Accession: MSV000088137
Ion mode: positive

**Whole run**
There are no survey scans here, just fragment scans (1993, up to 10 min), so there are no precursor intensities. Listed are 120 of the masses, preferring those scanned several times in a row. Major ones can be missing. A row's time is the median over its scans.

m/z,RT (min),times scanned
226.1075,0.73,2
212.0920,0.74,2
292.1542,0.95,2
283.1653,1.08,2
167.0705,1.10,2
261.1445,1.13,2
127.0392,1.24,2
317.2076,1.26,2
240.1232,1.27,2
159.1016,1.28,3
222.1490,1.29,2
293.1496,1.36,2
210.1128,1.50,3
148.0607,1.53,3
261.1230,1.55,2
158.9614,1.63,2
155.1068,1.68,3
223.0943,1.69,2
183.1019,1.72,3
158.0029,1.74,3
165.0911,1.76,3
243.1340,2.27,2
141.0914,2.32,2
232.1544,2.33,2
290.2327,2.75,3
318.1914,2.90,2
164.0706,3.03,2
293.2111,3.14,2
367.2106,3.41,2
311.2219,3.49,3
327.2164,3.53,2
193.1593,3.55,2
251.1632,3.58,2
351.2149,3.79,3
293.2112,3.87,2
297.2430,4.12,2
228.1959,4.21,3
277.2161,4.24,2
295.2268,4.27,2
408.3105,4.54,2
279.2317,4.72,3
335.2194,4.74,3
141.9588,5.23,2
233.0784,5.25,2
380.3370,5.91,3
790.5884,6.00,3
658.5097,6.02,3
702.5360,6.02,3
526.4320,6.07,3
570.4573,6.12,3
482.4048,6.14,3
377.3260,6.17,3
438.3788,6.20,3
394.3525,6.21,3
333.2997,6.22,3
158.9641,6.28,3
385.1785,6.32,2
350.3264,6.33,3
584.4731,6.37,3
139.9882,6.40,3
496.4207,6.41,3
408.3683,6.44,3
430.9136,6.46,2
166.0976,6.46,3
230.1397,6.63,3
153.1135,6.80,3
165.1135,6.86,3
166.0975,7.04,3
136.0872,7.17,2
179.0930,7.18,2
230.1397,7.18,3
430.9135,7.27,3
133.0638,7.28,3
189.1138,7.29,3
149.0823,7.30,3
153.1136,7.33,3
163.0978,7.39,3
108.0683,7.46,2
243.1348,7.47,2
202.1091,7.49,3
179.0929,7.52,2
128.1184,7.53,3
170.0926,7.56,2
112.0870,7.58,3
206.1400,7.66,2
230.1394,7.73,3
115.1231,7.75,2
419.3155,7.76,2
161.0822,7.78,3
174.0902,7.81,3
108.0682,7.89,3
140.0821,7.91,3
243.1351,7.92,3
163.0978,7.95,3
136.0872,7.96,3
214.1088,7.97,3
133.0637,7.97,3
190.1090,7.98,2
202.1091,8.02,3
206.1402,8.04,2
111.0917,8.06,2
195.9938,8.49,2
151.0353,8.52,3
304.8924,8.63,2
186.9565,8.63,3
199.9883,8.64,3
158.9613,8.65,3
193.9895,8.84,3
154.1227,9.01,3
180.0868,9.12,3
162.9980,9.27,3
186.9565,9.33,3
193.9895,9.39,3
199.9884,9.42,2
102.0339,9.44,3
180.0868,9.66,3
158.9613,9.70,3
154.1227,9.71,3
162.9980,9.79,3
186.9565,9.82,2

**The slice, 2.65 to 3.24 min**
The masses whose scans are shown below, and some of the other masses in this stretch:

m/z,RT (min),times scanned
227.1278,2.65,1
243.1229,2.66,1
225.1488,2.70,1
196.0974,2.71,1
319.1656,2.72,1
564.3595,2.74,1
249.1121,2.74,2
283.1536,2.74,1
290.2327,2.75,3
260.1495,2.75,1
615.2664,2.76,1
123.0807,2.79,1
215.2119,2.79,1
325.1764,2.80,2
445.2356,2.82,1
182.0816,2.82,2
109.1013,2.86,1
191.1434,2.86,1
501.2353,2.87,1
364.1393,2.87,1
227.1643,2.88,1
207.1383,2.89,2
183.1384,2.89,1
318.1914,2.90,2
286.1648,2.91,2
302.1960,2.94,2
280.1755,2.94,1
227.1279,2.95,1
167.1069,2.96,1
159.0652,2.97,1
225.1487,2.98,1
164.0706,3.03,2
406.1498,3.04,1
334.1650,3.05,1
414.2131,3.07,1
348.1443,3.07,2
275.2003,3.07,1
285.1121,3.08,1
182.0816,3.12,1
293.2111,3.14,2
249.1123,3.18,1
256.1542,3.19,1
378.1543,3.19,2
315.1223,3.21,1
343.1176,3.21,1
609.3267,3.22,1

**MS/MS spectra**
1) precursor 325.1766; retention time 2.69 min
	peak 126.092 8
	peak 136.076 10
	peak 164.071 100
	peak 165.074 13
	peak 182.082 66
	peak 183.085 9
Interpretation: Ion formula probably C16H25N2O5+. This scan alone may not settle the call.
Peak formulas, by exact mass: m/z 182.082 C9H12NO3+; m/z 164.071 C9H10NO2+; m/z 136.076 C8H10NO+; m/z 126.092 C7H12NO+

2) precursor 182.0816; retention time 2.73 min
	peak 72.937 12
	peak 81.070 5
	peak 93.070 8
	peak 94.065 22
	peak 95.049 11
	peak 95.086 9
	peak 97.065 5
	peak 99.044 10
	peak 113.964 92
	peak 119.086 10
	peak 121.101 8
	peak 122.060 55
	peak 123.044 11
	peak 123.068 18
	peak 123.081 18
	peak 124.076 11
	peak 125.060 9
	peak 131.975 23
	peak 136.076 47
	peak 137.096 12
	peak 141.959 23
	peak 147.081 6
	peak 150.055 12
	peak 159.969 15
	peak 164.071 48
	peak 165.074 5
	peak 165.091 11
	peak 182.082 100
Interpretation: Ion C9H12NO3+, likely [M+H]+ of C9H11NO3; structure open.
Peak formulas, by exact mass: m/z 182.082 C9H12NO3+ (precursor); m/z 164.071 C9H10NO2+; m/z 150.055 C8H8NO2+; m/z 136.076 C8H10NO+; m/z 125.060 C7H9O2+; m/z 124.076 C7H10NO+; m/z 123.081 C8H11O+; m/z 123.068 C7H9NO+•; m/z 123.044 C7H7O2+; m/z 122.060 C7H8NO+; m/z 99.044 C5H7O2+; m/z 97.065 C6H9O+; m/z 95.086 C7H11+; m/z 95.049 C6H7O+; m/z 94.065 C6H8N+; m/z 93.070 C7H9+; m/z 81.070 C6H9+

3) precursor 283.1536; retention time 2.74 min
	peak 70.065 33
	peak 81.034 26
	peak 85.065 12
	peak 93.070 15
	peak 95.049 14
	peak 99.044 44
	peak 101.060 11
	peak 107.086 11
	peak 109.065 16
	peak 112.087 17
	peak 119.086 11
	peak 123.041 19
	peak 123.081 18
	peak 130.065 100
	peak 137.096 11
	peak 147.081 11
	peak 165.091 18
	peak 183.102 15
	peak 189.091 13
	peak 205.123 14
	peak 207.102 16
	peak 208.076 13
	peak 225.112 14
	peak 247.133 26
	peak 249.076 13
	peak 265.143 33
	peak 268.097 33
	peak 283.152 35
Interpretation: Mass differences fit H2O to 265.143, 2 H2O to 247.133, C6H10O4 to 137.096. By mass alone: 137.096 C9H13O+, 130.065 C9H8N+, 123.081 C8H11O+, 119.086 C9H11+, 112.087 C5H10N3+, 109.065 C7H9O+, 107.086 C8H11+, 101.060 C5H9O2+, 99.044 C5H7O2+, 95.049 C6H7O+, 93.070 C7H9+, 85.065 C5H9O+, 81.034 C5H5O+, 70.065 C4H8N+. Often a marker: 130.065 (indole methylene), 70.065 (proline immonium); isomers are possible. Formula: undetermined. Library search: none.

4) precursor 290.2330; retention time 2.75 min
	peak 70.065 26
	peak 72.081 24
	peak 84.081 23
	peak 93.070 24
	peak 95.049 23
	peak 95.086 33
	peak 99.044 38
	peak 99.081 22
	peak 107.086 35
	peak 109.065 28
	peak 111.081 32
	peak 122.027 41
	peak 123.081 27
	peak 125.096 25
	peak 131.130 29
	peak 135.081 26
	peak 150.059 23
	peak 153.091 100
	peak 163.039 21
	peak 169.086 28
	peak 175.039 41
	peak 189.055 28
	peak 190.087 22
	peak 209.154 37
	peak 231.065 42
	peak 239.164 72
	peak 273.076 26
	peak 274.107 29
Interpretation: Ion formula probably C15H32NO4+.
Peak formulas, by exact mass: m/z 209.154 C13H21O2+; m/z 153.091 C9H13O2+; m/z 135.081 C9H11O+; m/z 125.096 C8H13O+; m/z 123.081 C8H11O+; m/z 111.081 C7H11O+; m/z 109.065 C7H9O+; m/z 107.086 C8H11+; m/z 99.081 C6H11O+; m/z 99.044 C5H7O2+; m/z 95.086 C7H11+; m/z 95.049 C6H7O+; m/z 93.070 C7H9+

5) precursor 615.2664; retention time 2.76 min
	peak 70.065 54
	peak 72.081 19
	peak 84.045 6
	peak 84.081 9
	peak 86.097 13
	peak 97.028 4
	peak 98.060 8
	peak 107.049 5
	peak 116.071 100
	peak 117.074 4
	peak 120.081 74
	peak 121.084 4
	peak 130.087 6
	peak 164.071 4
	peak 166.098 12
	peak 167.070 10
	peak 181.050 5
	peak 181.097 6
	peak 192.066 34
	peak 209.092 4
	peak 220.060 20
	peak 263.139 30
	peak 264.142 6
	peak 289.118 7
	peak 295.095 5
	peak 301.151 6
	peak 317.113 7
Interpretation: By mass alone: 166.098 C8H12N3O+, 130.087 C6H12NO2+, 120.081 C8H10N+, 116.071 C5H10NO2+, 98.060 C5H8NO+, 86.097 C5H12N+, 84.081 C5H10N+, 84.045 C4H6NO+, 72.081 C4H10N+, 70.065 C4H8N+. Often a marker: 120.081 (phenylalanine immonium), 70.065 (proline immonium); isomers are possible. Formula candidates: C30H39N4O10+ 0.09. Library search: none.

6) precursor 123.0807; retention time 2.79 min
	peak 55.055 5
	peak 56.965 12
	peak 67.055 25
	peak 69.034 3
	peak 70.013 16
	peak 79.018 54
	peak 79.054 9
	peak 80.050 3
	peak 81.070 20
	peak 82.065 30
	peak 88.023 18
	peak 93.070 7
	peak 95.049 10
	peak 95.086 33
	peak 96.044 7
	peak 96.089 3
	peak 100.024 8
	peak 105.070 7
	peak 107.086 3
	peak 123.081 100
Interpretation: Ion C8H11O+, likely [M+H]+ of C8H10O; structure open.
Peak formulas, by exact mass: m/z 123.081 C8H11O+ (precursor); m/z 105.070 C8H9+; m/z 95.086 C7H11+; m/z 95.049 C6H7O+; m/z 93.070 C7H9+; m/z 81.070 C6H9+; m/z 79.054 C6H7+; m/z 79.018 C5H3O+; m/z 69.034 C4H5O+; m/z 67.055 C5H7+; m/z 55.055 C4H7+

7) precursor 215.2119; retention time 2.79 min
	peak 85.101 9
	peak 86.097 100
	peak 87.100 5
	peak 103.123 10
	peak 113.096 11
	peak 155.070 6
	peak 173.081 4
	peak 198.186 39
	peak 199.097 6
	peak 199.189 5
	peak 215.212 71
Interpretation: Ion C12H27N2O+, likely [M+H]+ of C12H26N2O; structure open. Likely class: Carboximidic acids and derivatives.
Peak formulas, by exact mass: m/z 215.212 C12H27N2O+ (precursor); m/z 198.186 C12H24NO+; m/z 113.096 C7H13O+; m/z 103.123 C5H15N2+; m/z 86.097 C5H12N+; m/z 85.101 C6H13+

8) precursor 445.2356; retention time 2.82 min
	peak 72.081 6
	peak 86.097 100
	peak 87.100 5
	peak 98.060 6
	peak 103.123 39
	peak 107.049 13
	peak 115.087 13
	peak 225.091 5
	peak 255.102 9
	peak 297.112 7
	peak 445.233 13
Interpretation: By mass alone: 115.087 C5H11N2O+, 107.049 C7H7O+, 103.123 C5H15N2+, 98.060 C5H8NO+, 86.097 C5H12N+, 72.081 C4H10N+. Often a marker: 86.097 (leucine or isoleucine immonium); isomers are possible. Formula: undetermined. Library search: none.

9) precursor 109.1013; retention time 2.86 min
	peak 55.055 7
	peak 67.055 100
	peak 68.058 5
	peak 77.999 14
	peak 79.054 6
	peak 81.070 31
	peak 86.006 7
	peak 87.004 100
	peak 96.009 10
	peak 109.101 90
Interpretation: The ion is C8H13+.
Peak formulas, by exact mass: m/z 109.101 C8H13+ (precursor); m/z 81.070 C6H9+; m/z 79.054 C6H7+; m/z 67.055 C5H7+; m/z 55.055 C4H7+

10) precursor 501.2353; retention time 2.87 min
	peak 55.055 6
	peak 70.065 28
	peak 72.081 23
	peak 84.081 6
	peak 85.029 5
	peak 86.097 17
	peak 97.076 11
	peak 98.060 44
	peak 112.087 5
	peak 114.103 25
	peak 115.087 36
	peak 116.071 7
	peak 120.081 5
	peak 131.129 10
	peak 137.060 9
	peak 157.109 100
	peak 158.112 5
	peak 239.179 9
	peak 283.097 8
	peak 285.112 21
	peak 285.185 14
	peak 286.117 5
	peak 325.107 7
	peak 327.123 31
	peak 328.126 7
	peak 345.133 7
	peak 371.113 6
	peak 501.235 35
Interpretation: By mass alone: 157.109 C6H13N4O+, 137.060 C8H9O2+, 131.129 C5H15N4+, 120.081 C8H10N+, 116.071 C5H10NO2+, 115.087 C5H11N2O+, 114.103 C5H12N3+, 98.060 C5H8NO+, 97.076 C5H9N2+, 86.097 C5H12N+, 84.081 C5H10N+, 72.081 C4H10N+, 70.065 C4H8N+, 55.055 C4H7+. Often a marker: 86.097 (leucine or isoleucine immonium), 70.065 (proline immonium); isomers are possible. Formula: undetermined. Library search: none.

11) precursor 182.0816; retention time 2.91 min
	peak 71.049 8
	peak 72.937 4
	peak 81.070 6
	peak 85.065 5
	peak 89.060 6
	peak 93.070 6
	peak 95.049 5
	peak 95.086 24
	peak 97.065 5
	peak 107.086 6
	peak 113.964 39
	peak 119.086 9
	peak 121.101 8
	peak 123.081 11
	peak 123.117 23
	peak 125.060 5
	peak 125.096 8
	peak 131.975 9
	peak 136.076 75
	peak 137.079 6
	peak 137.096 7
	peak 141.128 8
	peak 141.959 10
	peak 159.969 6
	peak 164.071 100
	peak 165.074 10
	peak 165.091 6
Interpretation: Ion C9H12NO3+, likely [M+H]+ of C9H11NO3; structure open.
Peak formulas, by exact mass: m/z 164.071 C9H10NO2+; m/z 136.076 C8H10NO+; m/z 125.060 C7H9O2+; m/z 123.081 C8H11O+; m/z 107.086 C8H11+; m/z 97.065 C6H9O+; m/z 95.086 C7H11+; m/z 95.049 C6H7O+; m/z 93.070 C7H9+; m/z 89.060 C4H9O2+; m/z 85.065 C5H9O+; m/z 81.070 C6H9+; m/z 71.049 C4H7O+

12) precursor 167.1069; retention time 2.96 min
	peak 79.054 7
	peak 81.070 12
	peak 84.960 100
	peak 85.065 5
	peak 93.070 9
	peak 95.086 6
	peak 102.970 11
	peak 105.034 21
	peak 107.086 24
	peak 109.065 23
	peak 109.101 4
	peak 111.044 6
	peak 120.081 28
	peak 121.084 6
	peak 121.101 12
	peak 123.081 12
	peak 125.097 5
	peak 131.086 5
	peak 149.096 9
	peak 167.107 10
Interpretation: Mass differences fit CH2O2 to 121.101, C2H4O2 to 107.086. By mass alone: 149.096 C10H13O+, 125.097 C8H13O+, 123.081 C8H11O+, 121.101 C9H13+, 120.081 C8H10N+, 111.044 C6H7O2+, 109.065 C7H9O+, 107.086 C8H11+, 95.086 C7H11+, 93.070 C7H9+, 85.065 C5H9O+, 81.070 C6H9+, 79.054 C6H7+. Often a marker: 120.081 (phenylalanine immonium); isomers are possible. Formula: undetermined. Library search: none.

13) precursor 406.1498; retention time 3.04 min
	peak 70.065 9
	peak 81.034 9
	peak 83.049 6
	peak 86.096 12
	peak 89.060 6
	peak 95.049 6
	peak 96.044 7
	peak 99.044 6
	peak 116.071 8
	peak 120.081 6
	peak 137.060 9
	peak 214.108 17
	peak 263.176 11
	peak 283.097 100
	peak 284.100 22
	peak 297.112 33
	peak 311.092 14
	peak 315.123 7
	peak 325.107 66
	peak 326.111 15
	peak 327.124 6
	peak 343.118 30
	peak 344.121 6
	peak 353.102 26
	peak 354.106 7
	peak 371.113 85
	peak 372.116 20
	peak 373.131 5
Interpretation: Ion C20H24NO8+, likely [M+NH4]+ of C20H20O8; structure open.
Peak formulas, by exact mass: m/z 371.113 C20H19O7+; m/z 353.102 C20H17O6+; m/z 343.118 C19H19O6+; m/z 327.124 C19H19O5+; m/z 325.107 C19H17O5+; m/z 315.123 C18H19O5+; m/z 311.092 C18H15O5+; m/z 297.112 C18H17O4+; m/z 283.097 C17H15O4+; m/z 214.108 C10H16NO4+; m/z 137.060 C8H9O2+; m/z 99.044 C5H7O2+; m/z 95.049 C6H7O+; m/z 89.060 C4H9O2+; m/z 83.049 C5H7O+; m/z 81.034 C5H5O+

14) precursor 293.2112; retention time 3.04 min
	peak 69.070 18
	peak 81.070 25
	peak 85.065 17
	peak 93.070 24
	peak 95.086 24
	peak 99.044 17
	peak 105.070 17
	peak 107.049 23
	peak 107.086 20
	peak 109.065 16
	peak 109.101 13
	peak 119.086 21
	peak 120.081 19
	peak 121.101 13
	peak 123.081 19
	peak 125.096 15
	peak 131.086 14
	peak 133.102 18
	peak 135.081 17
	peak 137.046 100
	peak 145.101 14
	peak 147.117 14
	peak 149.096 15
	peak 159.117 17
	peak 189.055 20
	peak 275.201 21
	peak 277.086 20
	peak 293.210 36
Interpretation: Mass differences fit H2O to 275.201. By mass alone: 159.117 C12H15+, 149.096 C10H13O+, 147.117 C11H15+, 145.101 C11H13+, 135.081 C9H11O+, 133.102 C10H13+, 131.086 C10H11+, 125.096 C8H13O+, 123.081 C8H11O+, 121.101 C9H13+, 119.086 C9H11+, 109.101 C8H13+, 109.065 C7H9O+, 107.086 C8H11+, 107.049 C7H7O+, 105.070 C8H9+, 99.044 C5H7O2+, 95.086 C7H11+, 93.070 C7H9+, 85.065 C5H9O+, 81.070 C6H9+, 69.070 C5H9+. Formula: undetermined. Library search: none.

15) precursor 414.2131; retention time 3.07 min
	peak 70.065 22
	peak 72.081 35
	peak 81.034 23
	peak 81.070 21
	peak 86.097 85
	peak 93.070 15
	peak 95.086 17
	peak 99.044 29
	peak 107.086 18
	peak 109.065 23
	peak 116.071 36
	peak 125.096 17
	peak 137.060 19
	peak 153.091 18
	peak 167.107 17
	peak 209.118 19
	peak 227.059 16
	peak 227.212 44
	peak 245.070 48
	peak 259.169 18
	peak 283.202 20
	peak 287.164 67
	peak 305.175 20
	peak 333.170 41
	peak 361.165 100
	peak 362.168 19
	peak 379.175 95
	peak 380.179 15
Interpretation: The ion is C20H32NO8+.
Peak formulas, by exact mass: m/z 379.175 C20H27O7+; m/z 361.165 C20H25O6+; m/z 333.170 C19H25O5+; m/z 305.175 C18H25O4+; m/z 287.164 C18H23O3+; m/z 259.169 C17H23O2+; m/z 209.118 C12H17O3+; m/z 167.107 C10H15O2+; m/z 153.091 C9H13O2+; m/z 137.060 C8H9O2+; m/z 125.096 C8H13O+; m/z 109.065 C7H9O+; m/z 107.086 C8H11+; m/z 99.044 C5H7O2+; m/z 95.086 C7H11+; m/z 93.070 C7H9+; m/z 81.070 C6H9+; m/z 81.034 C5H5O+

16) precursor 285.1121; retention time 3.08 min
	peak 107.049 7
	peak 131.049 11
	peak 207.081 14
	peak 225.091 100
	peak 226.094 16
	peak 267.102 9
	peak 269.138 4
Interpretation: Ion C17H17O4+, likely [M+H]+ of C17H16O4; structure open.
Peak formulas, by exact mass: m/z 267.102 C17H15O3+; m/z 225.091 C15H13O2+; m/z 207.081 C15H11O+; m/z 131.049 C9H7O+; m/z 107.049 C7H7O+

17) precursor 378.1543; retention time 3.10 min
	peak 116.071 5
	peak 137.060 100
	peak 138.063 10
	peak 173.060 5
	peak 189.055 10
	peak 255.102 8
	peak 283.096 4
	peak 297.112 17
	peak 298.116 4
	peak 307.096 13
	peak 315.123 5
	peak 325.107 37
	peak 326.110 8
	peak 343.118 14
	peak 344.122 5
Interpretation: Ion formula probably C19H24NO7+.
Peak formulas, by exact mass: m/z 343.118 C19H19O6+; m/z 325.107 C19H17O5+; m/z 315.123 C18H19O5+; m/z 307.096 C19H15O4+; m/z 297.112 C18H17O4+; m/z 283.096 C17H15O4+; m/z 255.102 C16H15O3+; m/z 189.055 C11H9O3+; m/z 173.060 C11H9O2+; m/z 137.060 C8H9O2+; m/z 116.071 C5H10NO2+

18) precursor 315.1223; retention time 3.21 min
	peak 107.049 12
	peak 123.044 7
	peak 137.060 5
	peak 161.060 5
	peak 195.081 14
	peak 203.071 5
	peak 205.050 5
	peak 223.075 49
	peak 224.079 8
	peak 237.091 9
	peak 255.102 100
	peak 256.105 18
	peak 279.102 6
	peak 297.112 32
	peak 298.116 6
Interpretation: Ion C18H19O5+, likely [M+H]+ of C18H18O5; structure open.
Peak formulas, by exact mass: m/z 297.112 C18H17O4+; m/z 279.102 C18H15O3+; m/z 255.102 C16H15O3+; m/z 237.091 C16H13O2+; m/z 223.075 C15H11O2+; m/z 205.050 C11H9O4+; m/z 203.071 C12H11O3+; m/z 195.081 C14H11O+; m/z 161.060 C10H9O2+; m/z 137.060 C8H9O2+; m/z 123.044 C7H7O2+; m/z 107.049 C7H7O+

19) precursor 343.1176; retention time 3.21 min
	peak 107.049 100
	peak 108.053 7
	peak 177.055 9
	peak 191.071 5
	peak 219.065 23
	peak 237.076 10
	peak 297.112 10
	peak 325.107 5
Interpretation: The ion is C19H19O6+.
Peak formulas, by exact mass: m/z 325.107 C19H17O5+; m/z 297.112 C18H17O4+; m/z 237.076 C12H13O5+; m/z 219.065 C12H11O4+; m/z 191.071 C11H11O3+; m/z 177.055 C10H9O3+; m/z 107.049 C7H7O+

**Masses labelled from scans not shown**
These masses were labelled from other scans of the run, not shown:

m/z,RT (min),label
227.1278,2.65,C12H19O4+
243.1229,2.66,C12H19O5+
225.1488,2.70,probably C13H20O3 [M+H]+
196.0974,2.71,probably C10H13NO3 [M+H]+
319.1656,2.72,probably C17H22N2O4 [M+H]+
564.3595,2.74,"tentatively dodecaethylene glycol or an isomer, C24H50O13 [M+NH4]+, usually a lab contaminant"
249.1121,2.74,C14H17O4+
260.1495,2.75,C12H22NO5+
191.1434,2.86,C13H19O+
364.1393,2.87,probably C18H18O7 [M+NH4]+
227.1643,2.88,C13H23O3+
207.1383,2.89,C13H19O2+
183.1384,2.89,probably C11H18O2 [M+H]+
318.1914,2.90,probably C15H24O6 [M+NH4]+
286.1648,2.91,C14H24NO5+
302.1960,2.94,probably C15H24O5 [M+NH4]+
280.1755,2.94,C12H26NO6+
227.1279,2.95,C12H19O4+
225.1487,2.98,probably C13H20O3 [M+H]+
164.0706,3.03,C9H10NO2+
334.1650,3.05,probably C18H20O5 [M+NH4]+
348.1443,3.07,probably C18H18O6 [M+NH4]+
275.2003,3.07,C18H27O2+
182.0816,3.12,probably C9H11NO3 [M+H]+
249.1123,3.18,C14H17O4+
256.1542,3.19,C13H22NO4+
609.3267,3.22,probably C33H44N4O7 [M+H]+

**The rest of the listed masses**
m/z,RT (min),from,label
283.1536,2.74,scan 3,unassigned
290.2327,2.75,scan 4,tentatively C15H32NO4+
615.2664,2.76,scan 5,unassigned
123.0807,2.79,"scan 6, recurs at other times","probably C8H10O [M+H]+ (perhaps background, or a peak's tail)"
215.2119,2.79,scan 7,probably C12H26N2O [M+H]+
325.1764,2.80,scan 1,tentatively C16H25N2O5+
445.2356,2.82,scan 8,unassigned
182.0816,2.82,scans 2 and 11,probably C9H11NO3 [M+H]+
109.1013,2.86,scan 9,C8H13+
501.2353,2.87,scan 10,unassigned
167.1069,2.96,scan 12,unassigned
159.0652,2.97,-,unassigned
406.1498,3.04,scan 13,probably C20H20O8 [M+NH4]+
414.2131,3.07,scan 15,C20H32NO8+
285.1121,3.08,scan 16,probably C17H16O4 [M+H]+
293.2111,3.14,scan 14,unassigned
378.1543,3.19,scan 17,tentatively C19H24NO7+
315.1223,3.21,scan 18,probably C18H18O5 [M+H]+
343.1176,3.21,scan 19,C19H19O6+